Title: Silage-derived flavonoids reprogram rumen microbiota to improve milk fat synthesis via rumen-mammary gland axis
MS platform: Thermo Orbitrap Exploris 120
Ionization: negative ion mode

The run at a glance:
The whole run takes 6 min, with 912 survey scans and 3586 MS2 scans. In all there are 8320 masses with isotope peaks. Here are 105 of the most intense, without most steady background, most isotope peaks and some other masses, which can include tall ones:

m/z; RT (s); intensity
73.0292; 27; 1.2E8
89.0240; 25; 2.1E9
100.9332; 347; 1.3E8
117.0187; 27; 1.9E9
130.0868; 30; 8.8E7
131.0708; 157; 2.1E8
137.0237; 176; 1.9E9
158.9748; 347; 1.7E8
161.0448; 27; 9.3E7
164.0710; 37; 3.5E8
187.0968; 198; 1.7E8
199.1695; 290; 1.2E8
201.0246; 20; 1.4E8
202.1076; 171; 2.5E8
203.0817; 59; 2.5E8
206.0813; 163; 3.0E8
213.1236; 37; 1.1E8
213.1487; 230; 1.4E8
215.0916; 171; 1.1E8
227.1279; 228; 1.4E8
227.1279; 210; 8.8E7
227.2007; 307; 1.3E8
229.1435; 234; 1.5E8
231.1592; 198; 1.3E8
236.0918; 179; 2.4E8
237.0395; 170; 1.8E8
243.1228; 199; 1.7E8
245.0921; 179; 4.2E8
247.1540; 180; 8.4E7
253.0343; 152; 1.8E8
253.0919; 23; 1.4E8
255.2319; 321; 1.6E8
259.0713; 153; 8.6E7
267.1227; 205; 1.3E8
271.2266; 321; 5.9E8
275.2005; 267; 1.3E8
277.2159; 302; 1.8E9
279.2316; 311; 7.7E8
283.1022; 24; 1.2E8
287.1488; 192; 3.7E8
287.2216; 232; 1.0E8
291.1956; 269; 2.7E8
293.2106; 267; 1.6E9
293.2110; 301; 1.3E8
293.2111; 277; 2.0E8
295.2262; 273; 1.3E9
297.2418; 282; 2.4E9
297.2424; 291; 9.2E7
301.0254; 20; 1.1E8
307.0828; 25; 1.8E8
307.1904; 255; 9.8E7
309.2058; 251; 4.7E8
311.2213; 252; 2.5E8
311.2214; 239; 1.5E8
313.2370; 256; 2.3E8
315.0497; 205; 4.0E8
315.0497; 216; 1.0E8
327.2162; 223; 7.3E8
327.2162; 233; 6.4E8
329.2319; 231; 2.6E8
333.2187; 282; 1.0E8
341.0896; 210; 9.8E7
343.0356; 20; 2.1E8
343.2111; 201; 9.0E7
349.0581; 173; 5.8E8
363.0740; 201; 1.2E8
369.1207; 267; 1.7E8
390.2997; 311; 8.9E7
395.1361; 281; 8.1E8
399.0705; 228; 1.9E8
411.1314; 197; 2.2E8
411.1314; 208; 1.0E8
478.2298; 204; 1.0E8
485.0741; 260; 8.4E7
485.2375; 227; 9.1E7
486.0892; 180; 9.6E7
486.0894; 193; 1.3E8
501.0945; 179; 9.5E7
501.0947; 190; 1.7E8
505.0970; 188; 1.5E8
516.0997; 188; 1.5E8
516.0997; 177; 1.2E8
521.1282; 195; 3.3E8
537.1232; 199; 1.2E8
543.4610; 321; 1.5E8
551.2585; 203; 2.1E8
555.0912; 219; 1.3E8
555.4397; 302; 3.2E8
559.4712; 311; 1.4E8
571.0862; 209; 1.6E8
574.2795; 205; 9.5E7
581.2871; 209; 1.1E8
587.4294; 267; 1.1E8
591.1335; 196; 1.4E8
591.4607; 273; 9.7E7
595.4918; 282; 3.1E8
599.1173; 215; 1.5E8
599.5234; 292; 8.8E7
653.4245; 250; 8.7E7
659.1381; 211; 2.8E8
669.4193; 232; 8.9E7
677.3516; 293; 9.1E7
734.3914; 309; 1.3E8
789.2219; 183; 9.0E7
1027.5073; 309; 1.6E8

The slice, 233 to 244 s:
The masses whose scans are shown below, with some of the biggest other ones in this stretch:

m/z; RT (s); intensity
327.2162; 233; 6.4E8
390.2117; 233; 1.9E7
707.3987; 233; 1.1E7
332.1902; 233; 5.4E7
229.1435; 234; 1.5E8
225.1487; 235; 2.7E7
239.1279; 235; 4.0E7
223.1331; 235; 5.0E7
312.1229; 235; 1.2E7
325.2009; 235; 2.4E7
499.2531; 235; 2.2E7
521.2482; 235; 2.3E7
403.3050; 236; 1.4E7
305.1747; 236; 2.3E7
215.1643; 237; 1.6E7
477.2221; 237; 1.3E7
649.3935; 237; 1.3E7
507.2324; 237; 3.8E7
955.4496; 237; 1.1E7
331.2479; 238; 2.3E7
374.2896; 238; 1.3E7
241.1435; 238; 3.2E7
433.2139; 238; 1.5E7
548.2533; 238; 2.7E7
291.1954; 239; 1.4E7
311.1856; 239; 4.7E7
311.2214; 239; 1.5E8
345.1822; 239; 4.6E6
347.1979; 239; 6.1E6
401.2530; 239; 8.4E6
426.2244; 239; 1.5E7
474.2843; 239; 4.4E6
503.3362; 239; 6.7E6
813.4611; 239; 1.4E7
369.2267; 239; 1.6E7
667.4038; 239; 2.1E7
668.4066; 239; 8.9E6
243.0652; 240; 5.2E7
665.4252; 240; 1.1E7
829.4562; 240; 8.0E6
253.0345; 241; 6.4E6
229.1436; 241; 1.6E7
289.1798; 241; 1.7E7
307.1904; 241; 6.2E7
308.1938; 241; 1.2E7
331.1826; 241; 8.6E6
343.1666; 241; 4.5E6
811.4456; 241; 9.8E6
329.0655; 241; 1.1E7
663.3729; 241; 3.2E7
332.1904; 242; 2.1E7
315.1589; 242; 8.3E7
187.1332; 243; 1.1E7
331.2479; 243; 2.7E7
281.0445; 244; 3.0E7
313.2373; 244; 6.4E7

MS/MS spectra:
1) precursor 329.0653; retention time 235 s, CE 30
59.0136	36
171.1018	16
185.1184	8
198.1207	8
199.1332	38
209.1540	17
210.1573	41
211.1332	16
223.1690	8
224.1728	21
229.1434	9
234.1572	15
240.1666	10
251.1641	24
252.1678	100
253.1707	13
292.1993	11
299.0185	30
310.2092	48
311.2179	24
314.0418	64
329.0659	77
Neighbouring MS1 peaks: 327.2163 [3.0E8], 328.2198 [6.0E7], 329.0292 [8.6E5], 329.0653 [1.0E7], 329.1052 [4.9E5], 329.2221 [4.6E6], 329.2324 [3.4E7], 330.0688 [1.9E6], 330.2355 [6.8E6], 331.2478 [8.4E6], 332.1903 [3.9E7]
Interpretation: Ion C17H13O7-, likely [M-H]- of C17H14O7; structure open. The spectrum may be mixed.

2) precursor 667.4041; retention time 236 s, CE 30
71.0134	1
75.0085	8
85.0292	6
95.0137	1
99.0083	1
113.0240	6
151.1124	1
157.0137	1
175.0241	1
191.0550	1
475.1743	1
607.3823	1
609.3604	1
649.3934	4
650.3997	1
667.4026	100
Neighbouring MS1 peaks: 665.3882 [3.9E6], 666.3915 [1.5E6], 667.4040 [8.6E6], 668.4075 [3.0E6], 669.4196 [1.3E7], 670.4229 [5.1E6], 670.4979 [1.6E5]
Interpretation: Ion C36H59O11-, likely [M-H]- of C36H60O11; structure open.
Peaks:
- 71.0134: C3H3O2-
- 75.0085: C2H3O3-
- 85.0292: C4H5O2-
- 95.0137: C5H3O2-
- 99.0083: C4H3O3-
- 113.0240: C5H5O3-
- 151.1124: C10H15O-
- 157.0137: C6H5O5-
- 175.0241: C6H7O6-
- 191.0550: C7H11O6-
- 607.3823: C34H55O9- (C2H4O2 lost)
- 609.3604: C33H53O10- (C3H6O lost)
- 649.3934: C36H57O10- (H2O lost)
- 667.4026: C36H59O11- precursor

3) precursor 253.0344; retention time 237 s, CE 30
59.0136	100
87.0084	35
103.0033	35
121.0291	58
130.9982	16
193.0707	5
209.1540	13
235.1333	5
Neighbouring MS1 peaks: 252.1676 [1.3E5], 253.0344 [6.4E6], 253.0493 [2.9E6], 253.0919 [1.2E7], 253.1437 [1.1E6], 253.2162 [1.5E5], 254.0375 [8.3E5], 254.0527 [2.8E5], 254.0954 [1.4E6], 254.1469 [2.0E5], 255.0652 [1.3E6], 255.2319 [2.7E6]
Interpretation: Tentatively Benzoyl meso-tartaric acid, O=C(OC(C(=O)O)C(O)C(=O)O)c1ccccc1 (C11H10O7, [M-H]-). The spectrum may be mixed.
Peaks:
- 59.0136: C2H3O2-
- 87.0084: C3H3O3-
- 103.0033: C3H3O4-
- 121.0291: C7H5O2-
- 130.9982: C4H3O5-
Possible structures for C11H10O7 [M-H]- (probability):
- Benzoyl meso-tartaric acid, O=C(OC(C(=O)O)C(O)C(=O)O)c1ccccc1 0.66
- 4-benzoyloxy-2,3-dihydroxy-4-oxobutanoic acid, O=C(OC(=O)C(O)C(O)C(=O)O)c1ccccc1 0.08
- not listed 0.26

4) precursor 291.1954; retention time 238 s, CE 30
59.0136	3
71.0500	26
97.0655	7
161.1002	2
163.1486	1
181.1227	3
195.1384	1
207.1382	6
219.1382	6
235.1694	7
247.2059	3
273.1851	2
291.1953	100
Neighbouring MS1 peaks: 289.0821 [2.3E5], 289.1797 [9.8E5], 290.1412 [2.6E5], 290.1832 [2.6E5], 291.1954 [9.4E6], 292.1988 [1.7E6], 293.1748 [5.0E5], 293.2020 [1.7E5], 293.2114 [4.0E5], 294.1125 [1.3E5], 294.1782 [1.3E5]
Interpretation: The ion is C18H27O3-.
Peaks:
- 59.0136: C2H3O2-
- 71.0500: C4H7O-
- 97.0655: C6H9O-
- 163.1486: C12H19-
- 181.1227: C11H17O2-
- 195.1384: C12H19O2- (C6H8O lost)
- 207.1382: C13H19O2- (C5H8O lost)
- 219.1382: C14H19O2- (C4H8O lost)
- 235.1694: C15H23O2- (C3H4O lost)
- 247.2059: C17H27O- (CO2 lost)
- 273.1851: C18H25O2- (H2O lost)
- 291.1953: C18H27O3- precursor

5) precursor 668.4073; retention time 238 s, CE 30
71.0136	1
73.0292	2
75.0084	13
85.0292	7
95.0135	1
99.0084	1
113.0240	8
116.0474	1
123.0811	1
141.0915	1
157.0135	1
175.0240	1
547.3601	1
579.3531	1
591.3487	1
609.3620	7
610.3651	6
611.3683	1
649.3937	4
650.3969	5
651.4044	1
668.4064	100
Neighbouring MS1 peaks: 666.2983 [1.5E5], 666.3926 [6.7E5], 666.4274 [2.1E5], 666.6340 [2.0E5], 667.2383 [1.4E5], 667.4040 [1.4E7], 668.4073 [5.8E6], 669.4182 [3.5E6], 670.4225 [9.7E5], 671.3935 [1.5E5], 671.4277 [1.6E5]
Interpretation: Ion formula probably C36H59O11-. What was isolated is the M+1 isotope of that ion.

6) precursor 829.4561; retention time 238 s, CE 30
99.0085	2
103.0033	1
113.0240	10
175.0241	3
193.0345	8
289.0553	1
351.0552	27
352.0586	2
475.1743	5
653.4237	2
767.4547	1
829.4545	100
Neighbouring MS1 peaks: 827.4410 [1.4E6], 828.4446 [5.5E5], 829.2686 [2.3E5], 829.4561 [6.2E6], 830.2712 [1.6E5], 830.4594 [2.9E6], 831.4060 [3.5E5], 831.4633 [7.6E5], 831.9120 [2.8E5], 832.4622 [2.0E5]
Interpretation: Ion formula probably C42H69O16-.
Peaks:
- 99.0085: C4H3O3-
- 103.0033: C3H3O4-
- 113.0240: C5H5O3-
- 175.0241: C6H7O6-
- 193.0345: C6H9O7-
- 289.0553: C11H13O9-
- 351.0552: C12H15O12-
- 653.4237: C36H61O10-
- 767.4547: C41H67O13- (CH2O3 lost)
- 829.4545: C42H69O16- precursor

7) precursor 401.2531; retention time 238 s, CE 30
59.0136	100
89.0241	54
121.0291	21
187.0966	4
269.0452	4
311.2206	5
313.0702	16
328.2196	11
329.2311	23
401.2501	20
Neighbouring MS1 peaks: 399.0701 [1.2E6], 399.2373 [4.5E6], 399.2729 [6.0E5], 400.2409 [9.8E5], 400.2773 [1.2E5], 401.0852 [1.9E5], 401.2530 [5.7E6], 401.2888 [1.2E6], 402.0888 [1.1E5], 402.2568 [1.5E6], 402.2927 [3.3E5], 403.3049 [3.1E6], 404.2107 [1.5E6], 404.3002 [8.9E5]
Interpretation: Ion formula probably C21H37O7-.
Peaks:
- 59.0136: C2H3O2-
- 89.0241: C3H5O3-
- 121.0291: C7H5O2-
- 187.0966: C9H15O4-
- 401.2501: C21H37O7- precursor

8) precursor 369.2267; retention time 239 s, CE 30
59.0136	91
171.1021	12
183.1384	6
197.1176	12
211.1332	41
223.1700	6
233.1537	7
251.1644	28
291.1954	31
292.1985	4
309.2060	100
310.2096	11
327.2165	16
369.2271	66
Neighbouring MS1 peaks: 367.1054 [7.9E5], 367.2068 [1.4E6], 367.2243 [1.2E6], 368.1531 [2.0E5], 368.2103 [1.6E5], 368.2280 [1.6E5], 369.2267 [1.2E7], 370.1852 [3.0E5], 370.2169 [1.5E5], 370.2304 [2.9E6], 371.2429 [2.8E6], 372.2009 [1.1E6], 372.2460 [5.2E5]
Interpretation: The ion is C20H33O6-.
Peaks:
- 59.0136: C2H3O2-
- 171.1021: C9H15O3-
- 183.1384: C11H19O2-
- 197.1176: C11H17O3-
- 211.1332: C12H19O3-
- 223.1700: C14H23O2-
- 233.1537: C15H21O2-
- 251.1644: C15H23O3-
- 291.1954: C18H27O3- (C2H6O3 lost)
- 309.2060: C18H29O4- (C2H4O2 lost)
- 327.2165: C18H31O5- (C2H2O lost)
- 369.2271: C20H33O6- precursor

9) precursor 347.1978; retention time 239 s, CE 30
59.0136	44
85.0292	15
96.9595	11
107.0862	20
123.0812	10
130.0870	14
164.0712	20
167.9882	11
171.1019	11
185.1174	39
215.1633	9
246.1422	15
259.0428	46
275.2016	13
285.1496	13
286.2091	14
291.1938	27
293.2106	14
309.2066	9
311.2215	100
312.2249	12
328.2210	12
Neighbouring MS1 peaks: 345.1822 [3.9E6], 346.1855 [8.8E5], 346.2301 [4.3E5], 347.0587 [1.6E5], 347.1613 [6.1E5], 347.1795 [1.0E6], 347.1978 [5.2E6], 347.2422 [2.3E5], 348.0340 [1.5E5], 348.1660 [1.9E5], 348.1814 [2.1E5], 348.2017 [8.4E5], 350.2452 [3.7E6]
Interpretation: Ion C18H32ClO4-, likely [M+Cl]- of C18H32O4; structure open.
Peaks:
- 59.0136: C2H3O2-
- 85.0292: C4H5O2-
- 107.0862: C8H11-
- 123.0812: C8H11O-
- 171.1019: C9H15O3-
- 185.1174: C10H17O3-
- 275.2016: C18H27O2-
- 293.2106: C18H29O3-
- 311.2215: C18H31O4- (HCl lost)

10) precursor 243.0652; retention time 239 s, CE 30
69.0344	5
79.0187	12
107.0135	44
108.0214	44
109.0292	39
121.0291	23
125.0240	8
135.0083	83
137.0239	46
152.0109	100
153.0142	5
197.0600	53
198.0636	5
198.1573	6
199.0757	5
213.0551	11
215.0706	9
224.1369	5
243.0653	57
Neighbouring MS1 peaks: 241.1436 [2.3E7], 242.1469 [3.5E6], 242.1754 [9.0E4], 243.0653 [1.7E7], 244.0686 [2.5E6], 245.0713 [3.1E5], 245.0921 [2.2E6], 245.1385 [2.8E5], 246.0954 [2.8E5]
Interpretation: The ion is C14H11O4-. Likely class: Benzene and substituted derivatives.
Peaks:
- 69.0344: C4H5O-
- 79.0187: C5H3O-
- 108.0214: C6H4O2-•
- 109.0292: C6H5O2-
- 121.0291: C7H5O2-
- 125.0240: C6H5O3-
- 137.0239: C7H5O3-
- 152.0109: C7H4O4-•
- 197.0600: C13H9O2- (CH2O2 lost)
- 199.0757: C13H11O2- (CO2 lost)
- 213.0551: C13H9O3- (CH2O lost)
- 215.0706: C13H11O3- (CO lost)
- 243.0653: C14H11O4- precursor

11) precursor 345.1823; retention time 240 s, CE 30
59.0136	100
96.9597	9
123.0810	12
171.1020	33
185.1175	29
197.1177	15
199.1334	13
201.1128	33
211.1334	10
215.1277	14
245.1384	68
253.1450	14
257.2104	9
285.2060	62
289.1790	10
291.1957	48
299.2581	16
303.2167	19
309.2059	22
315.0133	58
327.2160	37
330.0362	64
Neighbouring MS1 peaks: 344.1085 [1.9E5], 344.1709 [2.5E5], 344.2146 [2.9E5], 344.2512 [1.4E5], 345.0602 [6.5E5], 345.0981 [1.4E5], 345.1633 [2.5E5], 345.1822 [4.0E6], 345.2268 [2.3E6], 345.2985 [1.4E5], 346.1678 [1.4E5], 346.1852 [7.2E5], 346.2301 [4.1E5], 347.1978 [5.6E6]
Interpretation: Ion C18H30ClO4-, likely [M+Cl]- of C18H30O4; structure open. A better scan would help confirm this.
Peaks:
- 59.0136: C2H3O2-
- 123.0810: C8H11O-
- 171.1020: C9H15O3-
- 185.1175: C10H17O3-
- 197.1177: C11H17O3-
- 199.1334: C11H19O3-
- 201.1128: C10H17O4-
- 211.1334: C12H19O3-
- 215.1277: C11H19O4-
- 257.2104: C15H29O3- (C3HClO lost)
- 285.2060: C16H29O4- (C2HCl lost)
- 291.1957: C18H27O3-
- 309.2059: C18H29O4- (HCl lost)

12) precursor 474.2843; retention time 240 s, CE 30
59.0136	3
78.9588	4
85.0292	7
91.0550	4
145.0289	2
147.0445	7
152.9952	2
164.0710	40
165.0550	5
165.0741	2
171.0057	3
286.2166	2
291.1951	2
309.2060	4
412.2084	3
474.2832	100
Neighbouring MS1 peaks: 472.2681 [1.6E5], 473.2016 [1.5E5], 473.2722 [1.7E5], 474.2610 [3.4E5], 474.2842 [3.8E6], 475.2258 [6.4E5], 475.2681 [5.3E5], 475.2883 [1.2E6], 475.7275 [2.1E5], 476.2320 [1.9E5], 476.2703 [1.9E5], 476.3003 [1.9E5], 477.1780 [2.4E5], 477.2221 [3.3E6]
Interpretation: Ion C27H40NO6-, likely [M-H]- of C27H41NO6; structure open.
Peaks:
- 59.0136: C2H3O2-
- 85.0292: C4H5O2-
- 91.0550: C7H7-
- 145.0289: C9H5O2-
- 147.0445: C9H7O2-
- 164.0710: C9H10NO2-
- 165.0550: C9H9O3-
- 286.2166: C19H28NO-
- 291.1951: C18H27O3-
- 309.2060: C18H29O4-
- 474.2832: C27H40NO6- precursor

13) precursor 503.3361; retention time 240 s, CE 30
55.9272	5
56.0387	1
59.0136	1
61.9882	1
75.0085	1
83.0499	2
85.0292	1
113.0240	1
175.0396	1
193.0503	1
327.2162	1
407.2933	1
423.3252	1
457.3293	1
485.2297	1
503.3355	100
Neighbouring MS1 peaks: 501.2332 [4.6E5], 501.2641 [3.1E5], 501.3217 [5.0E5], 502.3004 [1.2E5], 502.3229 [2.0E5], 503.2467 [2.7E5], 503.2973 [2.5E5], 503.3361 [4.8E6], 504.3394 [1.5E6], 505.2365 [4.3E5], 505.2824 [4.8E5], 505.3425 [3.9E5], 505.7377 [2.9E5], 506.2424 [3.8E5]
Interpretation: The ion is C30H47O6-.
Peaks:
- 59.0136: C2H3O2-
- 75.0085: C2H3O3-
- 83.0499: C5H7O-
- 85.0292: C4H5O2-
- 113.0240: C5H5O3-
- 175.0396: C10H7O3-
- 193.0503: C10H9O4-
- 327.2162: C18H31O5-
- 407.2933: C28H39O2-
- 423.3252: C29H43O2- (CH4O4 lost)
- 457.3293: C29H45O4- (CH2O2 lost)
- 503.3355: C30H47O6- precursor

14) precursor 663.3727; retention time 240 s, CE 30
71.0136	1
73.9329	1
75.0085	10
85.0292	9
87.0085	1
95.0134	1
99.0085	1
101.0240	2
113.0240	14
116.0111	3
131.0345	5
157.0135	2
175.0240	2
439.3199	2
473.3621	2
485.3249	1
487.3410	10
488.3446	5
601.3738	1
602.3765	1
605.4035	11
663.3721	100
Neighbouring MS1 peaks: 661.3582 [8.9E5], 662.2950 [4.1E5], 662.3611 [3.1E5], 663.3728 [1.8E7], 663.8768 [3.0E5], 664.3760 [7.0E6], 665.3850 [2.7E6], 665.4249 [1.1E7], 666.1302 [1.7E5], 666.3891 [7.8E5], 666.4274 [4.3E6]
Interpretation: The ion is C36H55O11-.
Peaks:
- 71.0136: C3H3O2-
- 75.0085: C2H3O3-
- 85.0292: C4H5O2-
- 87.0085: C3H3O3-
- 95.0134: C5H3O2-
- 99.0085: C4H3O3-
- 101.0240: C4H5O3-
- 113.0240: C5H5O3-
- 131.0345: C5H7O4-
- 157.0135: C6H5O5-
- 175.0240: C6H7O6-
- 439.3199: C29H43O3-
- 473.3621: C30H49O4-
- 485.3249: C30H45O5-
- 487.3410: C30H47O5-
- 601.3738: C35H53O8- (CH2O3 lost)
- 663.3721: C36H55O11- precursor

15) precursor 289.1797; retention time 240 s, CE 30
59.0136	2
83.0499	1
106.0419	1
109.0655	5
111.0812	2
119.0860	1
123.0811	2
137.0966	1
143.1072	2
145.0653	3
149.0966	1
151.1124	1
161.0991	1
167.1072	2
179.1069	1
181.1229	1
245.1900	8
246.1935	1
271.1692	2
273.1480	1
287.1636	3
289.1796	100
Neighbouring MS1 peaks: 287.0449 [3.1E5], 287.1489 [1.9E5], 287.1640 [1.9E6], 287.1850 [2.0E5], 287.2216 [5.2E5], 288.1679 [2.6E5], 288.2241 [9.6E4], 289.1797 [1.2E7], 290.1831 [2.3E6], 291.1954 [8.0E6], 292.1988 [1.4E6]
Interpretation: The ion is C18H25O3-.
Peaks:
- 59.0136: C2H3O2-
- 83.0499: C5H7O-
- 106.0419: C7H6O-•
- 109.0655: C7H9O-
- 111.0812: C7H11O-
- 119.0860: C9H11-
- 123.0811: C8H11O-
- 137.0966: C9H13O-
- 143.1072: C8H15O2-
- 145.0653: C10H9O-
- 149.0966: C10H13O-
- 151.1124: C10H15O-
- 167.1072: C10H15O2-
- 179.1069: C11H15O2-
- 181.1229: C11H17O2-
- 245.1900: C17H25O- (CO2 lost)
- 271.1692: C18H23O2- (H2O lost)
- 273.1480: C17H21O3- (CH4 lost)
- 289.1796: C18H25O3- precursor

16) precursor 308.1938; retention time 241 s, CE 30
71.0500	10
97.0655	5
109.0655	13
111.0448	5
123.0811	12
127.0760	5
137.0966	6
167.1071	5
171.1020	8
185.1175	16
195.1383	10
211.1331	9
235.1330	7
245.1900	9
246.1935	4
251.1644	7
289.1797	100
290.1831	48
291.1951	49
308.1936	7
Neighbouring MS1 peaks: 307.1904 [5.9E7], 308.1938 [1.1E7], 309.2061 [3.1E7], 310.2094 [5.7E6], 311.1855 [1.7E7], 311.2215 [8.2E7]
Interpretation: Ion C18H27O4-, likely [M-H]- of C18H28O4; structure open. What was isolated is the M+1 isotope of that ion.

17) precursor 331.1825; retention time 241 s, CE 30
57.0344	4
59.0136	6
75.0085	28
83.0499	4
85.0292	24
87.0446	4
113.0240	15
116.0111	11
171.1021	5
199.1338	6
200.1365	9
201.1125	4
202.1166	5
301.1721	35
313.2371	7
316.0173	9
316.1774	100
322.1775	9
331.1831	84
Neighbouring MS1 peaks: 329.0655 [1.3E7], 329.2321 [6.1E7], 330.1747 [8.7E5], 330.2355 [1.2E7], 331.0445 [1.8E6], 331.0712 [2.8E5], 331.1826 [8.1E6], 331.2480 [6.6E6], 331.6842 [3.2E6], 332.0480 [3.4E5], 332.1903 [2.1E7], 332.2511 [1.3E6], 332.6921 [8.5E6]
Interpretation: Reads as multiply charged ion. This ion alone may not settle the call. The spectrum may be mixed.

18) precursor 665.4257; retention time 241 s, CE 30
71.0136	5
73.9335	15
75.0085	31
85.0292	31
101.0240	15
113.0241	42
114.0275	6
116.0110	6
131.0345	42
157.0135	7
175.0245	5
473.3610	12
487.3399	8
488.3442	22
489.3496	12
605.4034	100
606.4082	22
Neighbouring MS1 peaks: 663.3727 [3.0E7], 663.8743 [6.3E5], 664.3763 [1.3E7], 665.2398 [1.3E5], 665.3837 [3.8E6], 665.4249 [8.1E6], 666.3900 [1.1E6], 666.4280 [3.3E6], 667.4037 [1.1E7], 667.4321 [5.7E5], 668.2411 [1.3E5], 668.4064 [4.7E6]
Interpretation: The ion is C37H61O10-.
Peaks:
- 71.0136: C3H3O2-
- 75.0085: C2H3O3-
- 85.0292: C4H5O2-
- 101.0240: C4H5O3-
- 113.0241: C5H5O3-
- 131.0345: C5H7O4-
- 157.0135: C6H5O5-
- 175.0245: C6H7O6-
- 473.3610: C30H49O4-
- 487.3399: C30H47O5-
- 605.4034: C35H57O8- (C2H4O2 lost)

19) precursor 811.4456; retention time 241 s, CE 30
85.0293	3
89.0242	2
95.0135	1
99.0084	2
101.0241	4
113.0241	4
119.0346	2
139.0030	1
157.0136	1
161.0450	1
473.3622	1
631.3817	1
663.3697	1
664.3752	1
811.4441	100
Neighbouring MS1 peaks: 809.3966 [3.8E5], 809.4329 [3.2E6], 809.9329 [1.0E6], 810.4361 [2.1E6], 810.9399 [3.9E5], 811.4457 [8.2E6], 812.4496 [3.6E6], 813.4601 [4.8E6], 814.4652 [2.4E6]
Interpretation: Level 3: related to the [M-H]- ion of Zingibroside R1, CC1(C)CCC2(C(=O)O)CCC3(C)C(=CCC4C5(C)CCC(OC6OC(C(=O)O)C(O)C(O)C6OC6OC(CO)C(O)C(O)C6O)C(C)(C)C5CCC43C)C2C1, with +H2O (+18.0106 Da). That gives C42H67O15-. The formula is firmer than the structure.
Peaks:
- 85.0293: C4H5O2-
- 89.0242: C3H5O3-
- 95.0135: C5H3O2-
- 99.0084: C4H3O3-
- 101.0241: C4H5O3-
- 113.0241: C5H5O3-
- 119.0346: C4H7O4-
- 157.0136: C6H5O5-
- 161.0450: C6H9O5-
- 473.3622: C30H49O4-
- 631.3817: C36H55O9-
- 811.4441: C42H67O15- precursor

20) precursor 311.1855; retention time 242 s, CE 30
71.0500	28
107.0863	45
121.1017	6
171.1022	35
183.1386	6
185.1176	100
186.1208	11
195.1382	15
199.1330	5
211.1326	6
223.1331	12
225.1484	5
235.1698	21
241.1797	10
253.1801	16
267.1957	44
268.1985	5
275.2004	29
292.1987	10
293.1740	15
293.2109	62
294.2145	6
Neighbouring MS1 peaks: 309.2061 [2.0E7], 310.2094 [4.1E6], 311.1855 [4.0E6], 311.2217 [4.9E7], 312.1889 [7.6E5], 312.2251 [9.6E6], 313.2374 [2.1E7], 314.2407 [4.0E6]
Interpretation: Ion formula probably C17H27O5-. The spectrum may be mixed.
Peaks:
- 71.0500: C4H7O-
- 107.0863: C8H11-
- 121.1017: C9H13-
- 171.1022: C9H15O3-
- 183.1386: C11H19O2-
- 185.1176: C10H17O3-
- 195.1382: C12H19O2-
- 199.1330: C11H19O3-
- 211.1326: C12H19O3-
- 223.1331: C13H19O3- (C4H8O2 lost)
- 225.1484: C13H21O3- (C4H6O2 lost)
- 235.1698: C15H23O2- (C2H4O3 lost)
- 241.1797: C14H25O3- (C3H2O2 lost)
- 253.1801: C15H25O3- (C2H2O2 lost)
- 267.1957: C16H27O3- (CO2 lost)
- 293.1740: C17H25O4- (H2O lost)

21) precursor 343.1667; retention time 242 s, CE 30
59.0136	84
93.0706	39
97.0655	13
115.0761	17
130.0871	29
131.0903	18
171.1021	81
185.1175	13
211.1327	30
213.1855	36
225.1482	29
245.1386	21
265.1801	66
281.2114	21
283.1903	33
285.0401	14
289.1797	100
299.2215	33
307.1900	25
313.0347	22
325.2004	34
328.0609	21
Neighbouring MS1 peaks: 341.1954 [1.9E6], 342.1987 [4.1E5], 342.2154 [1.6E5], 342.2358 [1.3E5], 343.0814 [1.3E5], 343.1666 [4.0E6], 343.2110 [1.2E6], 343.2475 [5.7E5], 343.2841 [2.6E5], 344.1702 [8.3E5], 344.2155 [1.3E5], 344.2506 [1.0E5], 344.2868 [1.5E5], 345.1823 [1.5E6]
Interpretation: Ion formula probably C18H28ClO4-.
Peaks:
- 59.0136: C2H3O2-
- 93.0706: C7H9-
- 97.0655: C6H9O-
- 115.0761: C6H11O2-
- 171.1021: C9H15O3-
- 185.1175: C10H17O3-
- 211.1327: C12H19O3-
- 213.1855: C13H25O2-
- 225.1482: C13H21O3-
- 265.1801: C16H25O3- (C2H3ClO lost)
- 283.1903: C16H27O4- (C2HCl lost)
- 289.1797: C18H25O3-
- 307.1900: C18H27O4- (HCl lost)

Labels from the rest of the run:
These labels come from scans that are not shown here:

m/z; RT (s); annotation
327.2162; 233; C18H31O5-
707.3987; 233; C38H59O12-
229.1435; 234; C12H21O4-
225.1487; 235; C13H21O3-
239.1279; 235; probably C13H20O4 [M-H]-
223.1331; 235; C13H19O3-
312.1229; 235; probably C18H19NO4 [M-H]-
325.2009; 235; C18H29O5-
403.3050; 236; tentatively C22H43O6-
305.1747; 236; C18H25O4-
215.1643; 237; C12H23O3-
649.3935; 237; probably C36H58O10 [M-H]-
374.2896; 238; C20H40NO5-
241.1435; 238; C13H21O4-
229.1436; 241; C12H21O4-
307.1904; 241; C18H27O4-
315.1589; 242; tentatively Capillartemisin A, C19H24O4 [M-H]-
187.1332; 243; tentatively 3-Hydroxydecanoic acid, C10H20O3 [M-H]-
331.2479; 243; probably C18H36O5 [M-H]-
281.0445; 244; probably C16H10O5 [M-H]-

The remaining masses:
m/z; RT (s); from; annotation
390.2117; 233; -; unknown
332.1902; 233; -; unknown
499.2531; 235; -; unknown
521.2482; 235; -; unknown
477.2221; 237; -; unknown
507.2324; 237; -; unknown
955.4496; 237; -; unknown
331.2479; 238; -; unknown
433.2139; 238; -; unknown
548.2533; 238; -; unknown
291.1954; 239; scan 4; C18H27O3-
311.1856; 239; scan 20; tentatively C17H27O5- (the spectrum may be mixed)
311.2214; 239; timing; probably [M-H]- of the molecule that gives 347.1979 (C18H32O4)
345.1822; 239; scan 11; probably C18H30O4 [M+Cl]-
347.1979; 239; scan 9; probably C18H32O4 [M+Cl]-
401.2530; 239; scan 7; tentatively C21H37O7-
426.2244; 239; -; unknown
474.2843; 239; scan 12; probably C27H41NO6 [M-H]-
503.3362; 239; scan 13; C30H47O6-
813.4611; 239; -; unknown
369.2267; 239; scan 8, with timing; probably [M+CH3COO]- of the molecule that gives 345.1822 (C18H30O4)
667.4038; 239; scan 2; probably C36H60O11 [M-H]-
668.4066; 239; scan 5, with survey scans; probably an isotope peak of 667.4038
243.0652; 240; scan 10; C14H11O4-
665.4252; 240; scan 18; C37H61O10-
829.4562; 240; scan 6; tentatively C42H69O16-
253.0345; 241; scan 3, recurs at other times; tentatively Benzoyl meso-tartaric acid, C11H10O7 [M-H]- (the spectrum may be mixed) (perhaps background, or a peak's tail)
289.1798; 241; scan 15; C18H25O3-
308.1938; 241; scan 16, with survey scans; probably an isotope peak of 307.1904
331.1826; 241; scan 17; probably a multiply charged ion
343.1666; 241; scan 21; tentatively C18H28ClO4-
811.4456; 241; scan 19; C42H67O15-
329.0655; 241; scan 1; probably C17H14O7 [M-H]- (the spectrum may be mixed)
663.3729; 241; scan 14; C36H55O11-
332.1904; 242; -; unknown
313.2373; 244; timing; probably [M-H-H2O]- of the molecule that gives 331.2479 (C18H36O5)

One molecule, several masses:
- At 239 s, 2 masses probably come from one molecule, C18H32O4: 347.1979 [M+Cl]- and 311.2214 [M-H]-.
- At 239 s, 2 masses probably come from one molecule, C18H30O4: 345.1822 [M+Cl]- and 369.2267 [M+CH3COO]-.
- At 243 s, 2 masses probably come from one molecule, C18H36O5: 331.2479 [M-H]- and 313.2373 [M-H-H2O]-.